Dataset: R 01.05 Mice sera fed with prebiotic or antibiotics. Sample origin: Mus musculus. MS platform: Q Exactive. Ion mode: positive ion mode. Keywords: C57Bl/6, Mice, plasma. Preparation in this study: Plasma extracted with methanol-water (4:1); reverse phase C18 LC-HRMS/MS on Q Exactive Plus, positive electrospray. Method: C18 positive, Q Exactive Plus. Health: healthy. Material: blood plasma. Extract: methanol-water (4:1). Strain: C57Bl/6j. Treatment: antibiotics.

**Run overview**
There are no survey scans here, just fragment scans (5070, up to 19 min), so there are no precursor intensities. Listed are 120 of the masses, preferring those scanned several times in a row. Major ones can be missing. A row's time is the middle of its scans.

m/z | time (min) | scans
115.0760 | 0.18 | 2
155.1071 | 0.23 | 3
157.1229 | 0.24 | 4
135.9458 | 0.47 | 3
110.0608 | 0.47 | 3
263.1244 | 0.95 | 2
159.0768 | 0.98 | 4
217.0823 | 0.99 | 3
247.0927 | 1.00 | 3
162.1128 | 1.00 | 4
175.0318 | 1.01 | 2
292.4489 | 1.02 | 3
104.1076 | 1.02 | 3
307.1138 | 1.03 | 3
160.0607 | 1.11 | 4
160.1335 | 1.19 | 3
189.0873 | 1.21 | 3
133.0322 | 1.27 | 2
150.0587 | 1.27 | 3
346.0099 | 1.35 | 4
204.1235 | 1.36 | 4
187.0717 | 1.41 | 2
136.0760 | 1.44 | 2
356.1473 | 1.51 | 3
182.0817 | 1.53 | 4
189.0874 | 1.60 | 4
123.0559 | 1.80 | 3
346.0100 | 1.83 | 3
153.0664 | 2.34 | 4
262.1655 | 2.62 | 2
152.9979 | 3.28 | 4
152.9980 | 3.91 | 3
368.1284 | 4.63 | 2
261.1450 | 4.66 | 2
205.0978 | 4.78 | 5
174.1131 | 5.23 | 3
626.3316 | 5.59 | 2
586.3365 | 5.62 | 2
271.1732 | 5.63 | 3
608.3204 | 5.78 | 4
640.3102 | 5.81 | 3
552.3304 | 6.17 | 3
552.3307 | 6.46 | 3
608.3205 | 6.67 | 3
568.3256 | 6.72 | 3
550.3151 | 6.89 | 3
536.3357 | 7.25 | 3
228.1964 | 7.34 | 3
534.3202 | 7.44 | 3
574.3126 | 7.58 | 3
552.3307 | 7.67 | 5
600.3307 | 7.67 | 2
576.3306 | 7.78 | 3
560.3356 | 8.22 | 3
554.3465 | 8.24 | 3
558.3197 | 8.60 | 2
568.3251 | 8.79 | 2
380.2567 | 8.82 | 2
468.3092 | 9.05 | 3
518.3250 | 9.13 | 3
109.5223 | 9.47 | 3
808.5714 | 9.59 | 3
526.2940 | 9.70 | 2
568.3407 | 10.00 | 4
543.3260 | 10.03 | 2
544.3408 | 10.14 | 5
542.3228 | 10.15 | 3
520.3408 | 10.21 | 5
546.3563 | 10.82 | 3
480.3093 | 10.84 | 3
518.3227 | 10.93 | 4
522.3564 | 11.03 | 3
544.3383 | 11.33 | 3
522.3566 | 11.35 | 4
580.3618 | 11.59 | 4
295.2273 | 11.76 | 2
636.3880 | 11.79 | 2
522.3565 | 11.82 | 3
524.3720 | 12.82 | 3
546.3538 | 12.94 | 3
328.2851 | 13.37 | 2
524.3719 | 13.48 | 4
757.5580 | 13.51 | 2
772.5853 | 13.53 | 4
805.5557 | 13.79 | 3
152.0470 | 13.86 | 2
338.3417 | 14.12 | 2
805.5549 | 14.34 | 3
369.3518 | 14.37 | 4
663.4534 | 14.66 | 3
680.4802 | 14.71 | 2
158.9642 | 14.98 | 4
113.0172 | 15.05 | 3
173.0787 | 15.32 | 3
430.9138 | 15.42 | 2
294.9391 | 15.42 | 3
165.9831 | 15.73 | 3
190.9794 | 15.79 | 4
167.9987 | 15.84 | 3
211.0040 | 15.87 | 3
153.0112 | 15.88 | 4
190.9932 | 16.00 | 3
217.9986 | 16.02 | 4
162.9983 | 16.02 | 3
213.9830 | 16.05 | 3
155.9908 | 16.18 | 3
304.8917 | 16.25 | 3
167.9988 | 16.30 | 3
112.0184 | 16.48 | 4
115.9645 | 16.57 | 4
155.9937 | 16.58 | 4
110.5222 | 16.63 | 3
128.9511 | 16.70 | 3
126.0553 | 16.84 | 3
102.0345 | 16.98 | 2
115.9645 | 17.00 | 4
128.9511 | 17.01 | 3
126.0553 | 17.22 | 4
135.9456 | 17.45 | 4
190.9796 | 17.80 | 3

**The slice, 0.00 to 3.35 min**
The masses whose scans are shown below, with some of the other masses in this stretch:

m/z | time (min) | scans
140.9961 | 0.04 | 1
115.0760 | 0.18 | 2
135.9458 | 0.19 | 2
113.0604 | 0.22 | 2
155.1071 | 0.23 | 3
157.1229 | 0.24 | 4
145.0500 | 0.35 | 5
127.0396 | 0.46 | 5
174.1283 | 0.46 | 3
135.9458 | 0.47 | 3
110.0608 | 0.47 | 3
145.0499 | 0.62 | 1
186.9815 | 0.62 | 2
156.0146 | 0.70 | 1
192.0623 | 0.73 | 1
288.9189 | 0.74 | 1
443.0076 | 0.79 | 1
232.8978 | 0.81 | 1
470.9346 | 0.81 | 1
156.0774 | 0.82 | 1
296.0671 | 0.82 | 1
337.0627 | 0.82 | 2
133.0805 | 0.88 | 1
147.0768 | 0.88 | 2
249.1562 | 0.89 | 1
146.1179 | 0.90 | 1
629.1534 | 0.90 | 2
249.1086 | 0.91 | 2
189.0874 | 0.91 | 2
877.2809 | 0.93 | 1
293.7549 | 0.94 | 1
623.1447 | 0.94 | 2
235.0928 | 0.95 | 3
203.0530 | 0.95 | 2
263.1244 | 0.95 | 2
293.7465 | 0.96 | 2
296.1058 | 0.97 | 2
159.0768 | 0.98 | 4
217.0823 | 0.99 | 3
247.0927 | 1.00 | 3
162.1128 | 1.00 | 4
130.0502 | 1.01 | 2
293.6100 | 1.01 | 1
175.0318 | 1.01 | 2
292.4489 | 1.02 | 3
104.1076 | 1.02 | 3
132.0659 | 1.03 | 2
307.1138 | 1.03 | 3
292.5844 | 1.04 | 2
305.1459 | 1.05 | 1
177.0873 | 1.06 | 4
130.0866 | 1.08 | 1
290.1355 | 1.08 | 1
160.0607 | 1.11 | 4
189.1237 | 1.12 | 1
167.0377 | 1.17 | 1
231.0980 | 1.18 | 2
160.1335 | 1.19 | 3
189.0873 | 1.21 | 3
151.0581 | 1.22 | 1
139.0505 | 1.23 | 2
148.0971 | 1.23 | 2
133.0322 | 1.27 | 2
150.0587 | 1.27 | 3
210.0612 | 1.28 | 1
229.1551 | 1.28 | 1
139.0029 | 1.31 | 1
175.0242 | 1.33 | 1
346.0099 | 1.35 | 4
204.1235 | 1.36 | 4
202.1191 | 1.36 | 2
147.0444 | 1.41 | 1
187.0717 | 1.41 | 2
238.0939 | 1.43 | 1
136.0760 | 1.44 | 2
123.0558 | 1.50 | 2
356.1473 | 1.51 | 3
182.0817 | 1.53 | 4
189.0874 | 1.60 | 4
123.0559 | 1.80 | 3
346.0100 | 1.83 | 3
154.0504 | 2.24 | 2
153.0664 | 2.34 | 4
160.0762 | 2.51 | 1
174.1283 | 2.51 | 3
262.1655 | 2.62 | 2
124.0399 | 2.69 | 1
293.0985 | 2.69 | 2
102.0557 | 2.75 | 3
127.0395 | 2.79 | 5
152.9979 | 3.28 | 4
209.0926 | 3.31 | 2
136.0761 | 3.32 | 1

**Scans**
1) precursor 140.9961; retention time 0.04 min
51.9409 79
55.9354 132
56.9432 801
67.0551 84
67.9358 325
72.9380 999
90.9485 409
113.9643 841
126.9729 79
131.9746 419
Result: Likely inorganic or metal-containing ion.

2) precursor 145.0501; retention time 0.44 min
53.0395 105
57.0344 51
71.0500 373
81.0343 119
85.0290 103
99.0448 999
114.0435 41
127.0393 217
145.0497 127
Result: The ion is C6H9O4+.
Fragment ions: 145.0497 C6H9O4+ precursor; 127.0393 C6H7O3+ (H2O lost); 99.0448 C5H7O2+ (CH2O2 lost); 85.0290 C4H5O2+ (C2H4O2 lost); 81.0343 C5H5O+ (CH2O2 + H2O lost); 71.0500 C4H7O+ (C2H2O3 lost); 57.0344 C3H5O+ (C3H4O3 lost); 53.0395 C4H5+ (C2H4O4 lost)

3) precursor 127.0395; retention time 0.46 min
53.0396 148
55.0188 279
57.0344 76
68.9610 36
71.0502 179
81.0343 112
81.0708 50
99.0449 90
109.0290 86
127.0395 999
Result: The ion is C6H7O3+.
Fragment ions: 127.0395 C6H7O3+ precursor; 109.0290 C6H5O2+ (H2O lost); 99.0449 C5H7O2+ (CO lost); 81.0343 C5H5O+ (CH2O2 lost); 71.0502 C4H7O+ (C2O2 lost); 57.0344 C3H5O+ (C3H2O2 lost); 55.0188 C3H3O+ (C3H4O2 lost); 53.0396 C4H5+ (C2H2O3 lost)

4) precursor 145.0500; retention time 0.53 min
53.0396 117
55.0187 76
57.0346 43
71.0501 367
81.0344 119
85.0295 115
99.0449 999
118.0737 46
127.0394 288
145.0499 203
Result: The ion is C6H9O4+.
Fragment ions: 145.0499 C6H9O4+ precursor; 127.0394 C6H7O3+ (H2O lost); 99.0449 C5H7O2+ (CH2O2 lost); 85.0295 C4H5O2+ (C2H4O2 lost); 81.0344 C5H5O+ (CH2O2 + H2O lost); 71.0501 C4H7O+ (C2H2O3 lost); 57.0346 C3H5O+ (C3H4O3 lost); 55.0187 C3H3O+ (C3H6O3 lost); 53.0396 C4H5+ (C2H4O4 lost)

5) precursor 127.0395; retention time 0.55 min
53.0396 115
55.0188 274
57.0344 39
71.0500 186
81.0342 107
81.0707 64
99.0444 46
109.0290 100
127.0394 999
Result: The ion is C6H7O3+.
Fragment ions: 127.0394 C6H7O3+ precursor; 109.0290 C6H5O2+ (H2O lost); 99.0444 C5H7O2+ (CO lost); 81.0342 C5H5O+ (CH2O2 lost); 71.0500 C4H7O+ (C2O2 lost); 57.0344 C3H5O+ (C3H2O2 lost); 55.0188 C3H3O+ (C3H4O2 lost); 53.0396 C4H5+ (C2H2O3 lost)

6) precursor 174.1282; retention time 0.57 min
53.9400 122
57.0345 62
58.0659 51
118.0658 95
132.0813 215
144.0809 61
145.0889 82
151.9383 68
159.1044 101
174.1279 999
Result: The ion is C12H16N+.
Chance of each structure for C12H15N [M+H]+: 2,2,4-Trimethyl-1,2-dihydroquinoline, CC1=CC(C)(C)Nc2ccccc21, p=0.40; not listed, p=0.60
Fragment ions: 174.1279 C12H16N+ precursor; 159.1044 C11H13N+•; 145.0889 C10H11N+•; 144.0809 C10H10N+ (C2H6 lost); 132.0813 C9H10N+ (C3H6 lost); 118.0658 C8H8N+ (C4H8 lost); 58.0659 C3H8N+

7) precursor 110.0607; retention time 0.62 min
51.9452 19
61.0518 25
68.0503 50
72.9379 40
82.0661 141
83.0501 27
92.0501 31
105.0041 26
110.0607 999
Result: The ion is C6H8NO+.
Fragment ions: 110.0607 C6H8NO+ precursor; 92.0501 C6H6N+ (H2O lost); 83.0501 C5H7O+ (HCN lost); 82.0661 C5H8N+ (CO lost); 68.0503 C4H6N+ (C2H2O lost)

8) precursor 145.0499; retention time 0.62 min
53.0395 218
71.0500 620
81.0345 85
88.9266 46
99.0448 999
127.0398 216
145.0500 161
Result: The ion is C6H9O4+.
Fragment ions: 145.0500 C6H9O4+ precursor; 127.0398 C6H7O3+ (H2O lost); 99.0448 C5H7O2+ (CH2O2 lost); 81.0345 C5H5O+ (CH2O2 + H2O lost); 71.0500 C4H7O+ (C2H2O3 lost); 53.0395 C4H5+ (C2H4O4 lost)

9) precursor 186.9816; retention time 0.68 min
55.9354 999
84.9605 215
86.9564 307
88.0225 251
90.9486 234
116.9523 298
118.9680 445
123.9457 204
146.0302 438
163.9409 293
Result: Likely inorganic or metal-containing ion.

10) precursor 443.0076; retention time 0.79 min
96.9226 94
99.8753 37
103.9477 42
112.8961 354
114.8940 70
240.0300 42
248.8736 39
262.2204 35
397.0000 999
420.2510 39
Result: Likely inorganic or metal-containing ion.

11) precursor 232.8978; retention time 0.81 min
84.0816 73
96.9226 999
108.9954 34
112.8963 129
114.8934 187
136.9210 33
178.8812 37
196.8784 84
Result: Likely inorganic or metal-containing ion.

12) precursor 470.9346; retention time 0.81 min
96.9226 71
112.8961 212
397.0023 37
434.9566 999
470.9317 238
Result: Likely inorganic or metal-containing ion.

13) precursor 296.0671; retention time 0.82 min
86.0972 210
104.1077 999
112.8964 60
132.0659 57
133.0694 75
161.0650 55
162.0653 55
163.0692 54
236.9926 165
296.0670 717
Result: Likely Glycero-3-phosphocholine, C[N+](C)(C)CCOP(=O)([O-])OCC(O)CO (C8H20NO6P, [M+K]+).
Chance of each structure for C8H20NO6P [M+K]+: Glycero-3-phosphocholine, C[N+](C)(C)CCOP(=O)([O-])OCC(O)CO, p=0.81; not listed, p=0.19
Fragment ions: 296.0670 C8H20KNO6P+ precursor; 132.0659 C5H10NO3+; 104.1077 C5H14NO+ choline; 86.0972 C5H12N+

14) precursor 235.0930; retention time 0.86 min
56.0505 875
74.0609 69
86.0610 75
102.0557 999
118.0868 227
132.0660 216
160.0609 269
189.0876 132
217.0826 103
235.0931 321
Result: Likely Ethylenediaminetriacetic acid, O=C(O)CNCCN(CC(=O)O)CC(=O)O (C8H14N2O6, [M+H]+). Class: Carboxylic acids and derivatives.
Chance of each structure for C8H14N2O6 [M+H]+: Ethylenediaminetriacetic acid, O=C(O)CNCCN(CC(=O)O)CC(=O)O, p=0.71; not listed, p=0.29
Fragment ions: 235.0931 C8H15N2O6+ precursor; 217.0826 C8H13N2O5+ (H2O lost); 189.0876 C7H13N2O4+ (CH2O2 lost); 160.0609 C6H10NO4+ (piece *CCN(CC(=O)O)CC(=O)O); 132.0660 C5H10NO3+; 118.0868 C5H12NO2+; 102.0557 C4H8NO2+ (piece *CCNCC(=O)O); 86.0610 C4H8NO+; 74.0609 C3H8NO+; 56.0505 C3H6N+

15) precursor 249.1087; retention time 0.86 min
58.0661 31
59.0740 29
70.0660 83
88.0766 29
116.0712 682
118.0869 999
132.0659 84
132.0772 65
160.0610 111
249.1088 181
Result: [M+H]+ of C9H16N2O6; best candidate, uncertain: 2-[2-[bis(carboxymethyl)amino]ethyl-methylamino]acetic acid, CN(CCN(CC(=O)O)CC(=O)O)CC(=O)O.
Chance of each structure for C9H16N2O6 [M+H]+: 2-[2-[bis(carboxymethyl)amino]ethyl-methylamino]acetic acid, CN(CCN(CC(=O)O)CC(=O)O)CC(=O)O, p=0.62; CC(NCCN(CC(=O)O)CC(=O)O)C(=O)O (in silico), p=0.03; not listed, p=0.35
Fragment ions: 249.1088 C9H17N2O6+ precursor; 160.0610 C6H10NO4+ (C3H7NO2 lost); 132.0659 C5H10NO3+; 118.0869 C5H12NO2+; 116.0712 C5H10NO2+; 70.0660 C4H8N+

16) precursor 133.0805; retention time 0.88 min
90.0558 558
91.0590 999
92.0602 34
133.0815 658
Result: The ion is C4H10N3O2+. What was isolated is the M+1 isotope of that ion.

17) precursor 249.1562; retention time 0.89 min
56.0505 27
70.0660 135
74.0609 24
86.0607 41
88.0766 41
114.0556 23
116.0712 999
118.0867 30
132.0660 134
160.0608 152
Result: Tentative formulas, best first: C9H21N4O4+, score 0.72. The first would be C9H20N4O4 as [M+H]+. Under C9H21N4O4+: fragment formulas: 160.0608 C6H10NO4+, 132.0660 C5H10NO3+, 116.0712 C5H10NO2+, 88.0766 C4H10NO+, 86.0607 C4H8NO+, 70.0660 C4H8N+.

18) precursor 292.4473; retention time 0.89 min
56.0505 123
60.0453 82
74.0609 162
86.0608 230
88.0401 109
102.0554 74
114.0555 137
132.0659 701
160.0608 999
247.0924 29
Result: By mass alone: 88.0401 C3H6NO2+, 86.0608 C4H8NO+, 74.0609 C3H8NO+, 60.0453 C2H6NO+, 56.0505 C3H6N+.

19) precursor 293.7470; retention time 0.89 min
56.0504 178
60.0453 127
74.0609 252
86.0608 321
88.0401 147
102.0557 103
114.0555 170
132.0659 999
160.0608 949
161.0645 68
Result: By mass alone: 88.0401 C3H6NO2+, 86.0608 C4H8NO+, 74.0609 C3H8NO+, 60.0453 C2H6NO+, 56.0504 C3H6N+.

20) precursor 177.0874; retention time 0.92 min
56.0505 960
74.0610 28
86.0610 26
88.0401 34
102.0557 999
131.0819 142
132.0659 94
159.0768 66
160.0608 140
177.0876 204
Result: Likely Ethylenediaminediacetic acid, O=C(O)CNCCNCC(=O)O (C6H12N2O4, [M+H]+). Class: Carboxylic acids and derivatives.
Chance of each structure for C6H12N2O4 [M+H]+: Ethylenediaminediacetic acid, O=C(O)CNCCNCC(=O)O, p=0.71; 2-[2-aminoethyl(carboxymethyl)amino]acetic acid, NCCN(CC(=O)O)CC(=O)O, p=0.11; not listed, p=0.18
Fragment ions: 177.0876 C6H13N2O4+ precursor; 160.0608 C6H10NO4+ (NH3 lost); 159.0768 C6H11N2O3+ (H2O lost); 132.0659 C5H10NO3+ (CH3NO lost); 131.0819 C5H11N2O2+ (CH2O2 lost); 102.0557 C4H8NO2+ (piece *CCNCC(=O)O); 56.0505 C3H6N+

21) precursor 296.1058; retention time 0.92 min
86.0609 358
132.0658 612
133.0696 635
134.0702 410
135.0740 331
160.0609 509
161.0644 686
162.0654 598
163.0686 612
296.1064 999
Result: By mass alone: 132.0658 C5H10NO3+, 86.0609 C4H8NO+.

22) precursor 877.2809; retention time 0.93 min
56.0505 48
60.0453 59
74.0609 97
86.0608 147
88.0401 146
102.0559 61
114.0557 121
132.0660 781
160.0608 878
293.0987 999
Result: By mass alone: 132.0660 C5H10NO3+, 114.0557 C5H8NO2+, 102.0559 C4H8NO2+, 88.0401 C3H6NO2+, 86.0608 C4H8NO+, 74.0609 C3H8NO+, 60.0453 C2H6NO+.

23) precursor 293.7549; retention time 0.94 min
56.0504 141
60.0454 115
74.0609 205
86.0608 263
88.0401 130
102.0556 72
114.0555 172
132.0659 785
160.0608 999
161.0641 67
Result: By mass alone: 88.0401 C3H6NO2+, 86.0608 C4H8NO+, 74.0609 C3H8NO+, 60.0454 C2H6NO+, 56.0504 C3H6N+.

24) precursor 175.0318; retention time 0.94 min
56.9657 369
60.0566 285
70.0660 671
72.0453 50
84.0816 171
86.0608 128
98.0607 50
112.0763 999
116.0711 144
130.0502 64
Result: By mass alone: 130.0502 C5H8NO3+, 98.0607 C5H8NO+.

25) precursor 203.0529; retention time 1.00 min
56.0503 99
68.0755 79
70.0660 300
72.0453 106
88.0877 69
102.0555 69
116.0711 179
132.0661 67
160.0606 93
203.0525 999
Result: By mass alone: 72.0453 C3H6NO+, 56.0503 C3H6N+.

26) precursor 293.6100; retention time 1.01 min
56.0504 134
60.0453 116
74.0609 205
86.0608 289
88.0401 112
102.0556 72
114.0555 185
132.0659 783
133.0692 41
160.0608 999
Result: By mass alone: 88.0401 C3H6NO2+, 86.0608 C4H8NO+, 74.0609 C3H8NO+, 60.0453 C2H6NO+, 56.0504 C3H6N+.

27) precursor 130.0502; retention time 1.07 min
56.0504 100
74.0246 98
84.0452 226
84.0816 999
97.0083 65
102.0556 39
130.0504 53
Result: The ion is C5H8NO3+. Some main peaks are unassigned, so the spectrum may be mixed.

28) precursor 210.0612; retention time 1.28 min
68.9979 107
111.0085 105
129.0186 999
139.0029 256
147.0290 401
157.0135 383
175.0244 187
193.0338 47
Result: [M+NH4]+ of Citric acid (C6H8O7); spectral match. O=C(O)CC(O)(CC(=O)O)C(=O)O.
Fragment ions: 175.0244 C6H7O6+ (H2O + NH3 lost); 157.0135 C6H5O5+ (2 H2O + NH3 lost); 147.0290 C5H7O5+ (CH5NO2 lost); 129.0186 C5H5O4+; 111.0085 C5H3O3+; 68.9979 C3HO2+

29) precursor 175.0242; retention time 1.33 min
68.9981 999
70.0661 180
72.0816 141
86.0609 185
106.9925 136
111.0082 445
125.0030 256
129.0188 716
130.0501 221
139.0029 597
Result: Appears at about the same time as scan 28, and the two masses fit one molecule, C6H8O7, as [M+NH4]+ there and [M+H-H2O]+ here. Without that clue: Losses from the precursor: 2 H2O to 139.0029, CH2O2 to 129.0188, CH2O2 + H2O to 111.0082. By mass alone: 111.0082 C5H3O3+.

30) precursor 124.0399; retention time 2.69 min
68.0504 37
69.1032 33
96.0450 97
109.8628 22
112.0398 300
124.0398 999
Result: The ion is C6H6NO2+.
Chance of each structure for C6H5NO2 [M+H]+: 5-hydroxypyridine-2-carbaldehyde, O=Cc1ccc(O)cn1, p=0.07; 3-hydroxypyridine-2-carbaldehyde, O=Cc1ncccc1O, p=0.04; 4-oxo-1H-pyridine-2-carbaldehyde, O=Cc1cc(=O)cc[nH]1, p=0.04; [1,3]dioxolo[4,5-b]pyridine, c1cnc2c(c1)OCO2, p=0.04; not listed, p=0.81
Fragment ions: 124.0398 C6H6NO2+ precursor; 96.0450 C5H6NO+ (CO lost); 68.0504 C4H6N+ (C2O2 lost)

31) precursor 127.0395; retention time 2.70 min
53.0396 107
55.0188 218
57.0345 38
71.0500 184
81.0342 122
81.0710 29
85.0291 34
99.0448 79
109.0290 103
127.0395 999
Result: The ion is C6H7O3+.
Fragment ions: 127.0395 C6H7O3+ precursor; 109.0290 C6H5O2+ (H2O lost); 99.0448 C5H7O2+ (CO lost); 85.0291 C4H5O2+ (C2H2O lost); 81.0342 C5H5O+ (CH2O2 lost); 71.0500 C4H7O+ (C2O2 lost); 57.0345 C3H5O+ (C3H2O2 lost); 55.0188 C3H3O+ (C3H4O2 lost); 53.0396 C4H5+ (C2H2O3 lost)

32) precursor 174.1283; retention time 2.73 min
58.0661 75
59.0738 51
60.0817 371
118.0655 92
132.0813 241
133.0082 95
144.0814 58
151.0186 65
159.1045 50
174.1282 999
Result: Ion C12H16N+, likely [M+H]+ of C12H15N; structure open.
Chance of each structure for C12H15N [M+H]+: 2,2,4-Trimethyl-1,2-dihydroquinoline, CC1=CC(C)(C)Nc2ccccc21, p=0.37; not listed, p=0.63
Fragment ions: 174.1282 C12H16N+ precursor; 159.1045 C11H13N+•; 144.0814 C10H10N+ (C2H6 lost); 132.0813 C9H10N+ (C3H6 lost); 118.0655 C8H8N+ (C4H8 lost); 60.0817 C3H10N+; 58.0661 C3H8N+

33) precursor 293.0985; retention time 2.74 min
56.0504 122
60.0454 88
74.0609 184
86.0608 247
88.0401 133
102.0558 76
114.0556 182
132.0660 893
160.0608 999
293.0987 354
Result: C10H16N2O8, seen as [M+H]+. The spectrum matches EDTA, C(C(=O)O)N(CCN(CC(=O)O)CC(=O)O)CC(=O)O (MSI level 2).
Fragment ions: 293.0987 C10H17N2O8+ precursor; 160.0608 C6H10NO4+ (piece *CCN(CC(=O)O)CC(=O)O); 132.0660 C5H10NO3+; 114.0556 C5H8NO2+; 102.0558 C4H8NO2+; 88.0401 C3H6NO2+; 86.0608 C4H8NO+; 74.0609 C3H8NO+; 60.0454 C2H6NO+; 56.0504 C3H6N+

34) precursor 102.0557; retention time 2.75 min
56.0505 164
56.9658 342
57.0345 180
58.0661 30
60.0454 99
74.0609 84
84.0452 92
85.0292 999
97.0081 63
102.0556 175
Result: The ion is C4H8NO2+. May be an in-source fragment.
Fragment ions: 102.0556 C4H8NO2+ precursor; 85.0292 C4H5O2+ (NH3 lost); 84.0452 C4H6NO+ (H2O lost); 74.0609 C3H8NO+ (CO lost); 60.0454 C2H6NO+ (C2H2O lost); 57.0345 C3H5O+ (CH3NO lost); 56.0505 C3H6N+ (CH2O2 lost)

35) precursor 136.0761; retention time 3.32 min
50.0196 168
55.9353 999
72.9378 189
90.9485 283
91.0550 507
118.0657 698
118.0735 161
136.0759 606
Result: The ion is C8H10NO+. This scan alone may not settle the call.

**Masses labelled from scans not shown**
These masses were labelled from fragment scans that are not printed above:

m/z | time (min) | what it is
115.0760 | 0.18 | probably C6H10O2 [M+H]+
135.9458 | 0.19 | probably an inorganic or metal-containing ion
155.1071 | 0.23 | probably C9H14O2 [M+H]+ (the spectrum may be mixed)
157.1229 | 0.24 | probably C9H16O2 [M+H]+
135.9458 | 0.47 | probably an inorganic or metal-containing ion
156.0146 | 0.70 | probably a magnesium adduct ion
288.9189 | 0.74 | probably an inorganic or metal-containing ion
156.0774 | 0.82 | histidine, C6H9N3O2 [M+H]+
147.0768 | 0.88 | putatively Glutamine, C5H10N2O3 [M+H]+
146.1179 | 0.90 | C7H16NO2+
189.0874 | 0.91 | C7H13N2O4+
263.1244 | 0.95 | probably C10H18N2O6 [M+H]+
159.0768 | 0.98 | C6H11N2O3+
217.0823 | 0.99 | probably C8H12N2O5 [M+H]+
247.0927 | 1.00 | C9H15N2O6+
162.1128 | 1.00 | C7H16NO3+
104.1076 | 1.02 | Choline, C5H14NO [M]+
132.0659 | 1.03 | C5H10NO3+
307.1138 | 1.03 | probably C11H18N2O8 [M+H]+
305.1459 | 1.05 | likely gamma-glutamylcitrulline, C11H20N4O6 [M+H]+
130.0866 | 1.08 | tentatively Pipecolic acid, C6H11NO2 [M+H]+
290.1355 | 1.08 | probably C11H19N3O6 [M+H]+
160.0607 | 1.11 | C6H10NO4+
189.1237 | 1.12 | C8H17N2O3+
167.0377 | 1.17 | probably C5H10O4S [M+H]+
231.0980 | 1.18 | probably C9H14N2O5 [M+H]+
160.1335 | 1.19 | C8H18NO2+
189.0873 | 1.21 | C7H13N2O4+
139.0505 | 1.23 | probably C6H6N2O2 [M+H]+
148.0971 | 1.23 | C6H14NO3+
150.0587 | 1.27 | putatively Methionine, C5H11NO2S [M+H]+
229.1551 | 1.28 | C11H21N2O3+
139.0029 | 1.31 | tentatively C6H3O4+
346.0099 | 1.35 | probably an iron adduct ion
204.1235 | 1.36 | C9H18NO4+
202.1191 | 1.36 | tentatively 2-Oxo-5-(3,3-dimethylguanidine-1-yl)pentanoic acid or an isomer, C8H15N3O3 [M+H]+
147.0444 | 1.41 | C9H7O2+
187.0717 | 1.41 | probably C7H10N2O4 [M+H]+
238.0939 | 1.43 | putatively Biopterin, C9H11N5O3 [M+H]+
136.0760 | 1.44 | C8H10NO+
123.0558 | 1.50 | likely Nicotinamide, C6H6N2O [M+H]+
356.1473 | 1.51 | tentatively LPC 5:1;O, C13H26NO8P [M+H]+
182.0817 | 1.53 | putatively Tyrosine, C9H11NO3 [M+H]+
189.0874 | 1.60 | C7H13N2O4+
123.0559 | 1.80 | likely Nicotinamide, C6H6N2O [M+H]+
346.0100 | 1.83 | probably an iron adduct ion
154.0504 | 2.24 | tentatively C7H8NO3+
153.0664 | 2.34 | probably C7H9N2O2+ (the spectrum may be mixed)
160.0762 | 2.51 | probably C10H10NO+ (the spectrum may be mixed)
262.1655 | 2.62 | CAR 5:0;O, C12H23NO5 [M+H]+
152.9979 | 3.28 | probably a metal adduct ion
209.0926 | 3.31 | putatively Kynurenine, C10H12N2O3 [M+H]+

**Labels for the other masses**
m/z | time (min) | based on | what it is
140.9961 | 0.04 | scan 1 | probably an inorganic or metal-containing ion
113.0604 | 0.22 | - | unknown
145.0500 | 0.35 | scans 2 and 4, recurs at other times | C6H9O4+ (perhaps background, or a peak's tail)
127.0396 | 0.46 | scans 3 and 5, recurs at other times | C6H7O3+ (perhaps background, or a peak's tail)
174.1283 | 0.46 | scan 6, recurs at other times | C12H16N+ (perhaps background, or a peak's tail)
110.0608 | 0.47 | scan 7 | C6H8NO+
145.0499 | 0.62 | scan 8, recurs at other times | C6H9O4+ (perhaps background, or a peak's tail)
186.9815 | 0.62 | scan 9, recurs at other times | probably an inorganic or metal-containing ion (perhaps background, or a peak's tail)
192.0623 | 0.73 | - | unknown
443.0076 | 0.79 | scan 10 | probably an inorganic or metal-containing ion
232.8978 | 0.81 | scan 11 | probably an inorganic or metal-containing ion
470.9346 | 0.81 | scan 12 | probably an inorganic or metal-containing ion
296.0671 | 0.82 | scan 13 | likely Glycero-3-phosphocholine, C8H20NO6P [M+K]+
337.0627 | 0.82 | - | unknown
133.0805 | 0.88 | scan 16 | perhaps an isotope peak of C4H10N3O2+
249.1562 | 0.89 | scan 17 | unknown
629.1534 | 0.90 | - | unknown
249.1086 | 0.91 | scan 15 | tentatively 2-[2-[bis(carboxymethyl)amino]ethyl-methylamino]acetic acid, C9H16N2O6 [M+H]+, usually a lab contaminant
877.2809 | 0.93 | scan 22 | unknown
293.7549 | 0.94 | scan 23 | unknown
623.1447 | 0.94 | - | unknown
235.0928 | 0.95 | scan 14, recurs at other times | likely Ethylenediaminetriacetic acid, C8H14N2O6 [M+H]+ (perhaps background, or a peak's tail)
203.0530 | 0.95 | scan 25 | unknown
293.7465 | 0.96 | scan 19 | unknown
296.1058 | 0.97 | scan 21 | unknown
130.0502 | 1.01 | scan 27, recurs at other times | probably C5H8NO3+ (the spectrum may be mixed) (perhaps background, or a peak's tail)
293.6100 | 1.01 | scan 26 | unknown
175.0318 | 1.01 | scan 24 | unknown
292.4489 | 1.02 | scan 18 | unknown
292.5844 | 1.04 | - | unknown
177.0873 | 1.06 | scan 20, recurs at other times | likely Ethylenediaminediacetic acid, C6H12N2O4 [M+H]+ (perhaps background, or a peak's tail)
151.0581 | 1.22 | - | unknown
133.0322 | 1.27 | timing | probably [M+H-NH3]+ of the molecule that gives 150.0587 (putatively Methionine)
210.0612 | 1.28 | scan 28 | putatively Citric acid, C6H8O7 [M+NH4]+
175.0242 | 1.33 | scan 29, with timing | probably [M+H-H2O]+ of the molecule that gives 210.0612 (putatively Citric acid)
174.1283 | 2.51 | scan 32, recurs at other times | probably C12H15N [M+H]+ (perhaps background, or a peak's tail)
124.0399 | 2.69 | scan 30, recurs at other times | C6H6NO2+ (perhaps background, or a peak's tail)
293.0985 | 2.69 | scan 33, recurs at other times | putatively EDTA, C10H16N2O8 [M+H]+, usually a lab contaminant (perhaps background, or a peak's tail)
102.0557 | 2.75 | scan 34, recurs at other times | C4H8NO2+ (perhaps background, or a peak's tail)
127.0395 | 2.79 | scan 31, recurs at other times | C6H7O3+ (perhaps background, or a peak's tail)
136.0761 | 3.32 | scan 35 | probably C8H10NO+

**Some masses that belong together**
- At 1.27 min, 2 masses probably come from one molecule, putatively Methionine (C5H11NO2S): 150.0587 [M+H]+ and 133.0322 [M+H-NH3]+.
- At 1.28 min, 2 masses probably come from one molecule, putatively Citric acid (C6H8O7): 210.0612 [M+NH4]+ and 175.0242 [M+H-H2O]+.